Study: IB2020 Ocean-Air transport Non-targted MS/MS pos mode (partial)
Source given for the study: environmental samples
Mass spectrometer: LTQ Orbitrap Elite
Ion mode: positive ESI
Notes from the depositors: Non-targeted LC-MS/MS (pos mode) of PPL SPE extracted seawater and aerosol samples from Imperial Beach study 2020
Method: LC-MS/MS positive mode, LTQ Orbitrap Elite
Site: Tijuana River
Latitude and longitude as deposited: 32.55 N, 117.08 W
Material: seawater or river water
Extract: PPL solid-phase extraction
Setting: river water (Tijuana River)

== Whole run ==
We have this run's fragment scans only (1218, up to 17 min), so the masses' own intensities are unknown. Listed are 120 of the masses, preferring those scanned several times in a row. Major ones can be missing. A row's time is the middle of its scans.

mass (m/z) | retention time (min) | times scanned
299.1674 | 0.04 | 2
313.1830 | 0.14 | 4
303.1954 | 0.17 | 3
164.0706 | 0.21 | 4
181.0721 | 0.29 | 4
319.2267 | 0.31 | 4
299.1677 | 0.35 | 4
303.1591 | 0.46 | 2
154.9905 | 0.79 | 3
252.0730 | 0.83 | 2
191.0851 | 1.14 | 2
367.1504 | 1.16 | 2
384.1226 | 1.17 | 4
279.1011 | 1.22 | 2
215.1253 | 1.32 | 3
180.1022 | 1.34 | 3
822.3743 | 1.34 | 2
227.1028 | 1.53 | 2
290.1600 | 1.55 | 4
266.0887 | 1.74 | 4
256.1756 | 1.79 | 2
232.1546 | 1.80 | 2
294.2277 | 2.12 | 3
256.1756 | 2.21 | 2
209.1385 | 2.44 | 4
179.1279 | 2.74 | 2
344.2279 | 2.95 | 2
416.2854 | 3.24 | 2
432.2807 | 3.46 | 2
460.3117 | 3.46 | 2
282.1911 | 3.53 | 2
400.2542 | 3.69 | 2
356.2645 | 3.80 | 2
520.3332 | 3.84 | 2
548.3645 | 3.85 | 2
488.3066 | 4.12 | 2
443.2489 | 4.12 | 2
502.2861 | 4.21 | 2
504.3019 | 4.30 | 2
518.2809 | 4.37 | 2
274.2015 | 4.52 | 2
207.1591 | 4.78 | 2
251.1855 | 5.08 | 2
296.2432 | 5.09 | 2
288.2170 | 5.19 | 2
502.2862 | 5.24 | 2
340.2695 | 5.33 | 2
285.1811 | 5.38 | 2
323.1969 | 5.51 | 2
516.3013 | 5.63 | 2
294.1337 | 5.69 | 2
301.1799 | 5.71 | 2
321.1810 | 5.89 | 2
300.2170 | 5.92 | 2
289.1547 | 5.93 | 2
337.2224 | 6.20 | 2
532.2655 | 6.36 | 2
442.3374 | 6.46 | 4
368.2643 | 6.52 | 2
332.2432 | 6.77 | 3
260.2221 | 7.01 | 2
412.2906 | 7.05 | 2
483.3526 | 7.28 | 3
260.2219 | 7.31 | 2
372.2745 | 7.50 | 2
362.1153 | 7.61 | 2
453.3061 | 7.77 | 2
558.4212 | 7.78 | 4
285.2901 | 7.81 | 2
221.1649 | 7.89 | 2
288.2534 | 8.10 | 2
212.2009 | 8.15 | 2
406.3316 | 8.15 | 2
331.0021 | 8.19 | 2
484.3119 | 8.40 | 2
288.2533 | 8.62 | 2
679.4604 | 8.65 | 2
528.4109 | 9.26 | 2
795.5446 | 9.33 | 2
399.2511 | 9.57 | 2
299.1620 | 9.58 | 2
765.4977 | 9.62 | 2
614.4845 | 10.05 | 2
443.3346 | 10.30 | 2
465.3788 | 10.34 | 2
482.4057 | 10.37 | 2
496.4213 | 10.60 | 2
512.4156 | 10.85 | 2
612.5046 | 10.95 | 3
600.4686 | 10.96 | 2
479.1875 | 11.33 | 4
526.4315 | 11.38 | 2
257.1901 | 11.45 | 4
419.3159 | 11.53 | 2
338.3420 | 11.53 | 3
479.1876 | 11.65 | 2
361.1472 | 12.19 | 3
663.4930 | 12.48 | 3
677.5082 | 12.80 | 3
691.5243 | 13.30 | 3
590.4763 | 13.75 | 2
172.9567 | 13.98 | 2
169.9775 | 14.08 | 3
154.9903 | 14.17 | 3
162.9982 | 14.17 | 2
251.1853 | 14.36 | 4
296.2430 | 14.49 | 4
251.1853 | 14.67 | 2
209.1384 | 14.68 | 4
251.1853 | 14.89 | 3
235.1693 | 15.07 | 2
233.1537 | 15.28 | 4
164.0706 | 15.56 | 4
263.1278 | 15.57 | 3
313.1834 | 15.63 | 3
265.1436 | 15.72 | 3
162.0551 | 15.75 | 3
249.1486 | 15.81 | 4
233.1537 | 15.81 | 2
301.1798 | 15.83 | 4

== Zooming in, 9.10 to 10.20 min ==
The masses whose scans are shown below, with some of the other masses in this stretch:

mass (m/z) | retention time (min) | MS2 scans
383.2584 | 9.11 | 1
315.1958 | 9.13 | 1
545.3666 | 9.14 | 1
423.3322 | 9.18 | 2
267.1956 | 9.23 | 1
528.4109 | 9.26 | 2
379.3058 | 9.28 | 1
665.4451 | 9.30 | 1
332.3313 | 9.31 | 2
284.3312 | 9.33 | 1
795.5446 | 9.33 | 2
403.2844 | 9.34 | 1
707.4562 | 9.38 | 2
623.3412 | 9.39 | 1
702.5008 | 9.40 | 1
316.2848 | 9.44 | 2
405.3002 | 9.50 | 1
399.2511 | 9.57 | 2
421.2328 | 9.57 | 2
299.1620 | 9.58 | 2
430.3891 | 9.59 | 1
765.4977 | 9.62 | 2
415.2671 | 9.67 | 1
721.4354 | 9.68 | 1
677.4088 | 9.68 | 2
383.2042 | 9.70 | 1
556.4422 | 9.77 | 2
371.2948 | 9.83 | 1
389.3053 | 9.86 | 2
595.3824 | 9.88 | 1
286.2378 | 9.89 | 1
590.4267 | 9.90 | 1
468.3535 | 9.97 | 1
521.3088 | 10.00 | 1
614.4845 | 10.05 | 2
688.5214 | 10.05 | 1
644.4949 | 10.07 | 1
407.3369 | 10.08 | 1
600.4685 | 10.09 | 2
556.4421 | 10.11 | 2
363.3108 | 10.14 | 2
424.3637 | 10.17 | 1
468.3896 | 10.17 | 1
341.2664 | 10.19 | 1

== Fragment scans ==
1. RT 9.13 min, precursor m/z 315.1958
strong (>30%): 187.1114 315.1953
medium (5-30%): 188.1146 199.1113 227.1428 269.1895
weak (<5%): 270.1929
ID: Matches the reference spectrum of 1,4a-dimethyl-9-oxo-7-propan-2-yl-3,4,10,10a-tetrahydro-2H-phenanthrene-1-carboxylic acid. Formula C20H26O3, ion [M+H]+, structure CC(C)c1ccc2c(c1)C(=O)CC1C(C)(C(=O)O)CCCC21C. Compound class: Lipids and lipid-like molecules / Prenol lipids.
Peak assignments: 315.1953 C20H27O3+ (precursor); 269.1895 C19H25O+ loss of CH2O2; 227.1428 C16H19O+ loss of C4H8O2; 199.1113 C14H15O+ loss of C6H12O2; 187.1114 C13H15O+ loss of C7H12O2

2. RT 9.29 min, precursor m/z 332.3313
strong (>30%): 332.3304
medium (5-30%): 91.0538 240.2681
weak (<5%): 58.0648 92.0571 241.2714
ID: [M]+ of C23H42N: Benzyl-dimethyl-tetradecylammonium, CCCCCCCCCCCCCC[N+](C)(C)Cc1ccccc1, or an isomer much like it. Estimated probability 0.96. Class: Benzene and substituted derivatives.
Peak assignments: 332.3304 C23H42N+ (precursor); 240.2681 C16H34N+ loss of C7H8; 91.0538 C7H7+; 58.0648 C3H8N+

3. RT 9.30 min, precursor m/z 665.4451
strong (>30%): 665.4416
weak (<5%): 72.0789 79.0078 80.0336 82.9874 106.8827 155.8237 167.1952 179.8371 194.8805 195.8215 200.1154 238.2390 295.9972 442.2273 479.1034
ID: Tentative composition C32H66NaO12+. Another ion of the same compound would help confirm this.

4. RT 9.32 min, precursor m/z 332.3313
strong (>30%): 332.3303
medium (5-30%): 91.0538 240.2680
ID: [M]+ of C23H42N: Benzyl-dimethyl-tetradecylammonium, CCCCCCCCCCCCCC[N+](C)(C)Cc1ccccc1, or an isomer much like it. Estimated probability 0.97. Class: Benzene and substituted derivatives.
Peak assignments: 332.3303 C23H42N+ (precursor); 240.2680 C16H34N+ loss of C7H8; 91.0538 C7H7+

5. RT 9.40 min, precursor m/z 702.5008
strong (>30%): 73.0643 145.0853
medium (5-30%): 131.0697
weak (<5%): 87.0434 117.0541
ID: Tentative composition C34H72NO13+. Estimated probability 0.68.
Peak assignments: 145.0853 C7H13O3+; 131.0697 C6H11O3+; 117.0541 C5H9O3+; 87.0434 C4H7O2+; 73.0643 C4H9O+

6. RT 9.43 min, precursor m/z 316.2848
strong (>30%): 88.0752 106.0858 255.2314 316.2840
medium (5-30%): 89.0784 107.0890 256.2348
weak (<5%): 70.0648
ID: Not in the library, but it fragments like Lauryl diethanolamide (CCCCCCCCCCCC(=O)N(CCO)CCO) offset by +28.0313 = +C2H4. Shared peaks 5, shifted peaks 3. Ion C18H38NO3+, neutral C18H37NO3. Likely change: C2H4 more (chain two carbons longer, or two methyls). The link is tentative.
Peak assignments: 316.2840 C18H38NO3+ (precursor); 255.2314 C16H31O2+ loss of C2H7NO; 106.0858 C4H12NO2+; 88.0752 C4H10NO+; 70.0648 C4H8N+

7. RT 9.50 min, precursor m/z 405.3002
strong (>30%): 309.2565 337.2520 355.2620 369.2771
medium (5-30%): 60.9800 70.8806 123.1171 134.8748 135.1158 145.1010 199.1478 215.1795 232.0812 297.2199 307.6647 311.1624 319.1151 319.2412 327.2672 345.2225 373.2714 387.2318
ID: Likely methyl (3alpha)-3-hydroxy-12-oxocholan-24-oate, COC(=O)CCC(C)C1CCC2C3CCC4CC(O)CCC4(C)C3CC(=O)C12C or a close isomer (C25H40O4, [M+H]+). Estimated probability 0.86. Class: Steroids and steroid derivatives.
Peak assignments: 373.2714 C24H37O3+ loss of CH4O; 369.2771 C25H37O2+ loss of 2 H2O; 355.2620 C24H35O2+; 337.2520 C24H33O+; 327.2672 C23H35O+ loss of C2H6O3; 319.2412 C24H31+; 309.2565 C23H33+; 199.1478 C15H19+; 145.1010 C11H13+; 135.1158 C10H15+; 123.1171 C9H15+
Ranked candidates for C25H40O4 [M+H]+: methyl (3alpha)-3-hydroxy-12-oxocholan-24-oate, COC(=O)CCC(C)C1CCC2C3CCC4CC(O)CCC4(C)C3CC(=O)C12C (25%); COC(=O)CCC(C)C1CCC2C3CCC4CCCCC4(C)C3C(O)C(=O)C12C (10%); COC1CCC2(C)C(CCC3C2CC(=O)C2(C)C(C(C)CCC(=O)O)CCC32)C1 (8%); other (57%)

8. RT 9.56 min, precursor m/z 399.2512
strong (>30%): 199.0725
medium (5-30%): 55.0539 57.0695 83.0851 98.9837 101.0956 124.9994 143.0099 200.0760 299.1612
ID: Neutral formula C18H39O7P ([M+H]+); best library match Tri(butoxyethyl)phosphate, SMILES CCCCOCCOP(=O)(OCCOCCCC)OCCOCCCC. Belongs to Organic phosphoric acids and derivatives.
Peak assignments: 299.1612 C12H28O6P+ loss of C6H12O; 199.0725 C6H16O5P+; 143.0099 C2H8O5P+; 124.9994 C2H6O4P+; 101.0956 C6H13O+; 98.9837 H4O4P+; 83.0851 C6H11+; 57.0695 C4H9+

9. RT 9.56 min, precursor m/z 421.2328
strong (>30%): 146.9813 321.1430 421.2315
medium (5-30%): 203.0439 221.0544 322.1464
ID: Appears at about the same time as scan 8, and the two masses fit one molecule, C18H39O7P, as [M+H]+ there and [M+Na]+ here. The ion is then C18H39NaO7P+.
Peak assignments: 421.2315 C18H39NaO7P+ (precursor); 321.1430 C12H27NaO6P+ loss of C6H12O; 221.0544 C6H15NaO5P+; 203.0439 C6H13NaO4P+; 146.9813 C2H5NaO4P+
Ranked candidates for C18H39O7P [M+Na]+: Tri(butoxyethyl)phosphate, CCCCOCCOP(=O)(OCCOCCCC)OCCOCCCC (17%); other (83%)

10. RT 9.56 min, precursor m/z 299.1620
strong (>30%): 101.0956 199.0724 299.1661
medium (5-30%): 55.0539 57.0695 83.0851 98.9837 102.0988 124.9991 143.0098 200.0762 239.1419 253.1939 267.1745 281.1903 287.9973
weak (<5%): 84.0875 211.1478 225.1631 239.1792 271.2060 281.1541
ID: C12H27O6P, [M+H]+: Bis(2-butoxyethyl) hydrogen phosphate or an isomer (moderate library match). CCCCOCCOP(=O)(O)OCCOCCCC.
Peak assignments: 199.0724 C6H16O5P+ loss of C6H12O; 143.0098 C2H8O5P+ loss of C10H20O; 101.0956 C6H13O+ loss of C6H15O5P; 98.9837 H4O4P+; 83.0851 C6H11+; 57.0695 C4H9+; 55.0539 C4H7+

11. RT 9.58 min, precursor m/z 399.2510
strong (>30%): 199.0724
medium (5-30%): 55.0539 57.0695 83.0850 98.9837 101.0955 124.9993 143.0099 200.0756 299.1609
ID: Putatively Tri(butoxyethyl)phosphate (C18H39O7P, [M+H]+): CCCCOCCOP(=O)(OCCOCCCC)OCCOCCCC. Belongs to Organic phosphoric acids and derivatives.
Peak assignments: 299.1609 C12H28O6P+ loss of C6H12O; 199.0724 C6H16O5P+; 143.0099 C2H8O5P+; 124.9993 C2H6O4P+; 101.0955 C6H13O+; 98.9837 H4O4P+; 83.0850 C6H11+; 57.0695 C4H9+

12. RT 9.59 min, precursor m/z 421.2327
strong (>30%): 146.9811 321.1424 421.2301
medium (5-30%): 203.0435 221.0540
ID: Elutes with scan 8, and the two masses fit one molecule, C18H39O7P, as [M+H]+ there and [M+Na]+ here. So this ion is probably C18H39NaO7P+.
Peak assignments: 421.2301 C18H39NaO7P+ (precursor); 321.1424 C12H27NaO6P+ loss of C6H12O; 221.0540 C6H15NaO5P+; 203.0435 C6H13NaO4P+; 146.9811 C2H5NaO4P+

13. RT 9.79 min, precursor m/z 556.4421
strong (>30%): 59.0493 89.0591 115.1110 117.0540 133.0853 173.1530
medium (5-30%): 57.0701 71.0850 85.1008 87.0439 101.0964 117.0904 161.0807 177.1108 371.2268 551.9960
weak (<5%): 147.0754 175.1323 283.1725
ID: C28H62NO9+; most likely C28H58O9 as [M+NH4]+. No structure assigned. Estimated probability 0.92. Class: Organooxygen compounds.
Peak assignments: 371.2268 C16H35O9+ loss of C12H27N; 177.1108 C8H17O4+; 175.1323 C9H19O3+; 173.1530 C10H21O2+; 161.0807 C7H13O4+; 133.0853 C6H13O3+; 117.0904 C6H13O2+; 117.0540 C5H9O3+; 115.1110 C7H15O+; 101.0964 C6H13O+; 89.0591 C4H9O2+; 87.0439 C4H7O2+; 85.1008 C6H13+; 71.0850 C5H11+; 59.0493 C3H7O+; 57.0701 C4H9+
Ranked candidates for C28H58O9 [M+NH4]+: CCCCOCC(C)OCC(C)OCC(C)OCC(C)OCC(C)OCC(C)OCC(C)OCC(C)O (49%); CCCCOC(C)COC(C)COC(C)COC(C)COC(C)COC(C)COC(C)COC(C)CO (8%); other (43%)

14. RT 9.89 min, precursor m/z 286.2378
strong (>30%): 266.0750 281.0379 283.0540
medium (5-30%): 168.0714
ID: Ion formula C16H32NO3+; adduct and structure open. A better scan would help confirm this.

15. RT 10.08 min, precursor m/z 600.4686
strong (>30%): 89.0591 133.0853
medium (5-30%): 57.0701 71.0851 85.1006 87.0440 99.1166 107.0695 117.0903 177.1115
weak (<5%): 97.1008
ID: Tentative: Polidocanol (C30H62O10, [M+NH4]+), CCCCCCCCCCCCOCCOCCOCCOCCOCCOCCOCCOCCOCCO, or a close isomer. Chain isomers are possible. Compound class: Organic oxygen compounds > Organooxygen compounds.
Peak assignments: 177.1115 C8H17O4+; 133.0853 C6H13O3+; 117.0903 C6H13O2+; 89.0591 C4H9O2+; 85.1006 C6H13+; 71.0851 C5H11+; 57.0701 C4H9+

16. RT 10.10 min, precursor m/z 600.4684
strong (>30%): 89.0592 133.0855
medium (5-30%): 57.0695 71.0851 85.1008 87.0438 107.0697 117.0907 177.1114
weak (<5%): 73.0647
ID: Polidocanol, C30H62O10, [M+NH4]+, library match (level 2). SMILES CCCCCCCCCCCCOCCOCCOCCOCCOCCOCCOCCOCCOCCO Chain, branch and double-bond positions are not determined. Class: Organooxygen compounds.
Peak assignments: 177.1114 C8H17O4+; 133.0855 C6H13O3+; 117.0907 C6H13O2+; 107.0697 C4H11O3+; 89.0592 C4H9O2+; 87.0438 C4H7O2+; 85.1008 C6H13+; 73.0647 C4H9O+; 71.0851 C5H11+; 57.0695 C4H9+

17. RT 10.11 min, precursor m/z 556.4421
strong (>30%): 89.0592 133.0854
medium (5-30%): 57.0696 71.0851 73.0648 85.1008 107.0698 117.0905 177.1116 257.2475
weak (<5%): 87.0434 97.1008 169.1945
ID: C28H62NO9+; most likely C28H58O9 as [M+NH4]+. No structure assigned. Estimated probability 0.98. Class: Organooxygen compounds.
Peak assignments: 177.1116 C8H17O4+; 169.1945 C12H25+; 133.0854 C6H13O3+; 117.0905 C6H13O2+; 107.0698 C4H11O3+; 97.1008 C7H13+; 89.0592 C4H9O2+; 87.0434 C4H7O2+; 85.1008 C6H13+; 73.0648 C4H9O+; 71.0851 C5H11+; 57.0696 C4H9+
Ranked candidates for C28H58O9 [M+NH4]+: Octaethylene glycol monododecyl ether, CCCCCCCCCCCCOCCOCCOCCOCCOCCOCCOCCOCCO (52%); other (48%)

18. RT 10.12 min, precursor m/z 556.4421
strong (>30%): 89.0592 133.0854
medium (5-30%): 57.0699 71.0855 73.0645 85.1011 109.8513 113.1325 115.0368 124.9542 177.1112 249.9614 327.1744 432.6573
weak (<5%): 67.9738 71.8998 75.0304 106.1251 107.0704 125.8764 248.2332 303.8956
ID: C28H62NO9+; most likely C28H58O9 as [M+NH4]+. No structure assigned. Estimated probability 0.95. Class: Organooxygen compounds.
Peak assignments: 177.1112 C8H17O4+; 133.0854 C6H13O3+; 113.1325 C8H17+; 107.0704 C4H11O3+; 89.0592 C4H9O2+; 85.1011 C6H13+; 73.0645 C4H9O+; 71.0855 C5H11+; 57.0699 C4H9+
Ranked candidates for C28H58O9 [M+NH4]+: Octaethylene glycol monododecyl ether, CCCCCCCCCCCCOCCOCCOCCOCCOCCOCCOCCOCCO (50%); other (50%)

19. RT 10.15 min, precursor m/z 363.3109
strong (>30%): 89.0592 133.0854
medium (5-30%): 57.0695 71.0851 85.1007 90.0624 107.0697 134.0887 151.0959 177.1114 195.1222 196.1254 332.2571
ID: Tentative: 3,6,9,12-Tetraoxatetracosan-1-ol (C20H42O5, [M+H]+), CCCCCCCCCCCCOCCOCCOCCOCCO, or a close isomer. Branching and double-bond position are not determined by this spectrum.
Peak assignments: 195.1222 C8H19O5+ loss of C12H24; 151.0959 C6H15O4+; 107.0697 C4H11O3+; 85.1007 C6H13+; 71.0851 C5H11+; 57.0695 C4H9+

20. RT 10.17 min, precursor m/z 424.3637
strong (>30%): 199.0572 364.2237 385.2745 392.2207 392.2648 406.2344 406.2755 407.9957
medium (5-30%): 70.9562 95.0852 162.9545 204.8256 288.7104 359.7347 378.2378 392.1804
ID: Tentative composition C22H50NO6+. A better scan would help confirm this.

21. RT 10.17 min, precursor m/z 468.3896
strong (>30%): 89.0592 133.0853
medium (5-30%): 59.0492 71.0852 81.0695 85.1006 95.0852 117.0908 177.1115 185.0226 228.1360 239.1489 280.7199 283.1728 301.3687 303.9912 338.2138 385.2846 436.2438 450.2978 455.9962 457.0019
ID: Tentative composition C24H54NO7+. Estimated probability 0.58.
Peak assignments: 117.0908 C6H13O2+; 95.0852 C7H11+; 85.1006 C6H13+; 81.0695 C6H9+; 71.0852 C5H11+; 59.0492 C3H7O+
Ranked candidates for C24H50O7 [M+NH4]+: Hexaethylene glycol monododecyl ether, CCCCCCCCCCCCOCCOCCOCCOCCOCCOCCO (20%); other (80%)

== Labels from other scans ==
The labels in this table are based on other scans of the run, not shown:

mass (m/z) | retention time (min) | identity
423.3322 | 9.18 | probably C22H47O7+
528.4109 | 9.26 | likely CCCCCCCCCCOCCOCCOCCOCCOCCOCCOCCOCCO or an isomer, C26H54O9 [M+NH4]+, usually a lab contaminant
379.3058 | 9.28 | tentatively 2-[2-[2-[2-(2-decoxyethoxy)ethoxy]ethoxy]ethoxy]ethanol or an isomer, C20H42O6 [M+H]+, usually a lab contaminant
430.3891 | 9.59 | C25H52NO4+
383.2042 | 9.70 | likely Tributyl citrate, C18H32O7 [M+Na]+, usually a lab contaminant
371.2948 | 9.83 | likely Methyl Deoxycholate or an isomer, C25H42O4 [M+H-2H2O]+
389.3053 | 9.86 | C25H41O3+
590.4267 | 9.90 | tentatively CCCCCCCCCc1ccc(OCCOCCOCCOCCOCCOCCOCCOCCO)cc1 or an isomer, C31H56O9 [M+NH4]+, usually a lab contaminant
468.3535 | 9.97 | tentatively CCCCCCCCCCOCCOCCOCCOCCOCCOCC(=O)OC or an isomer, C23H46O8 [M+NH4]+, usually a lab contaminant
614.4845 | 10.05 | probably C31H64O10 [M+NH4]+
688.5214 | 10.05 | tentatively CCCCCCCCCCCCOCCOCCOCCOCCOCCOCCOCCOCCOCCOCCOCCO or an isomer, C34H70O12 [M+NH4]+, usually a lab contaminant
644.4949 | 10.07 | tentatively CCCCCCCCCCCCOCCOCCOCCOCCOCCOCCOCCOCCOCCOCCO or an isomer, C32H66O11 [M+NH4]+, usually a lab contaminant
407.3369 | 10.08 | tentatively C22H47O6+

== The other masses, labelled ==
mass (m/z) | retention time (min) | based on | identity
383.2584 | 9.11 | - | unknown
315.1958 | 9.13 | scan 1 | putatively 1,4a-dimethyl-9-oxo-7-propan-2-yl-3,4,10,10a-tetrahydro-2H-phenanthrene-1-carboxylic acid, C20H26O3 [M+H]+
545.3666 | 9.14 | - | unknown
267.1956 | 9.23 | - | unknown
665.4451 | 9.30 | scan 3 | tentatively C32H66NaO12+
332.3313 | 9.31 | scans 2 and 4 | Benzyl-dimethyl-tetradecylammonium or an isomer, C23H42N [M]+, usually a lab contaminant
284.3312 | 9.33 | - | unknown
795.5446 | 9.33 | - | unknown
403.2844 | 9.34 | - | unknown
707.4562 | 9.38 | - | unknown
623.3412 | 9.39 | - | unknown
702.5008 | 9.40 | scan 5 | tentatively C34H72NO13+
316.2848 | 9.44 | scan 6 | C18H38NO3+
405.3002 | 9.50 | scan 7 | likely methyl (3alpha)-3-hydroxy-12-oxocholan-24-oate or an isomer, C25H40O4 [M+H]+
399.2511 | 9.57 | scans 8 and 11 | putatively Tri(butoxyethyl)phosphate, C18H39O7P [M+H]+, usually a lab contaminant
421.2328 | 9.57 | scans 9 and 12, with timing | probably [M+Na]+ of the molecule that gives 399.2511 (putatively Tri(butoxyethyl)phosphate), usually a lab contaminant
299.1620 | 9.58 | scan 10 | tentatively Bis(2-butoxyethyl) hydrogen phosphate or an isomer, C12H27O6P [M+H]+, usually a lab contaminant
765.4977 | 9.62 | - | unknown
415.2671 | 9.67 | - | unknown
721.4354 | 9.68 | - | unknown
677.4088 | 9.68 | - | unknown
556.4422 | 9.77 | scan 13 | probably C28H58O9 [M+NH4]+, in a PEG-type series, so probably a contaminant
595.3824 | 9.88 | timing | probably [M+Na]+ of the molecule that gives 590.4267 (tentatively CCCCCCCCCc1ccc(OCCOCCOCCOCCOCCOCCOCCOCCO)cc1 or an isomer), usually a lab contaminant
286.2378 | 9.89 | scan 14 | probably C16H32NO3+
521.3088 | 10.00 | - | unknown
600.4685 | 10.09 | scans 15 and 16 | putatively Polidocanol or an isomer, C30H62O10 [M+NH4]+, usually a lab contaminant
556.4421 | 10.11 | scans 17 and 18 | probably C28H58O9 [M+NH4]+, in a PEG-type series, so probably a contaminant
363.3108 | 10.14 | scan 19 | tentatively 3,6,9,12-Tetraoxatetracosan-1-ol or an isomer, C20H42O5 [M+H]+, usually a lab contaminant
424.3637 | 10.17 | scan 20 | tentatively C22H50NO6+, in a PEG-type series, so probably a contaminant
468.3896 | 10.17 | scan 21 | tentatively C24H54NO7+, in a PEG-type series, so probably a contaminant
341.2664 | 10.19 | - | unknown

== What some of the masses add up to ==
- At 9.57 min, 2 masses probably come from one molecule, putatively Tri(butoxyethyl)phosphate (C18H39O7P), usually a lab contaminant: 399.2511 [M+H]+ and 421.2328 [M+Na]+.
- At 9.90 min, 2 masses probably come from one molecule, tentatively CCCCCCCCCc1ccc(OCCOCCOCCOCCOCCOCCOCCOCCO)cc1 or an isomer (C31H56O9), usually a lab contaminant: 590.4267 [M+NH4]+ and 595.3824 [M+Na]+.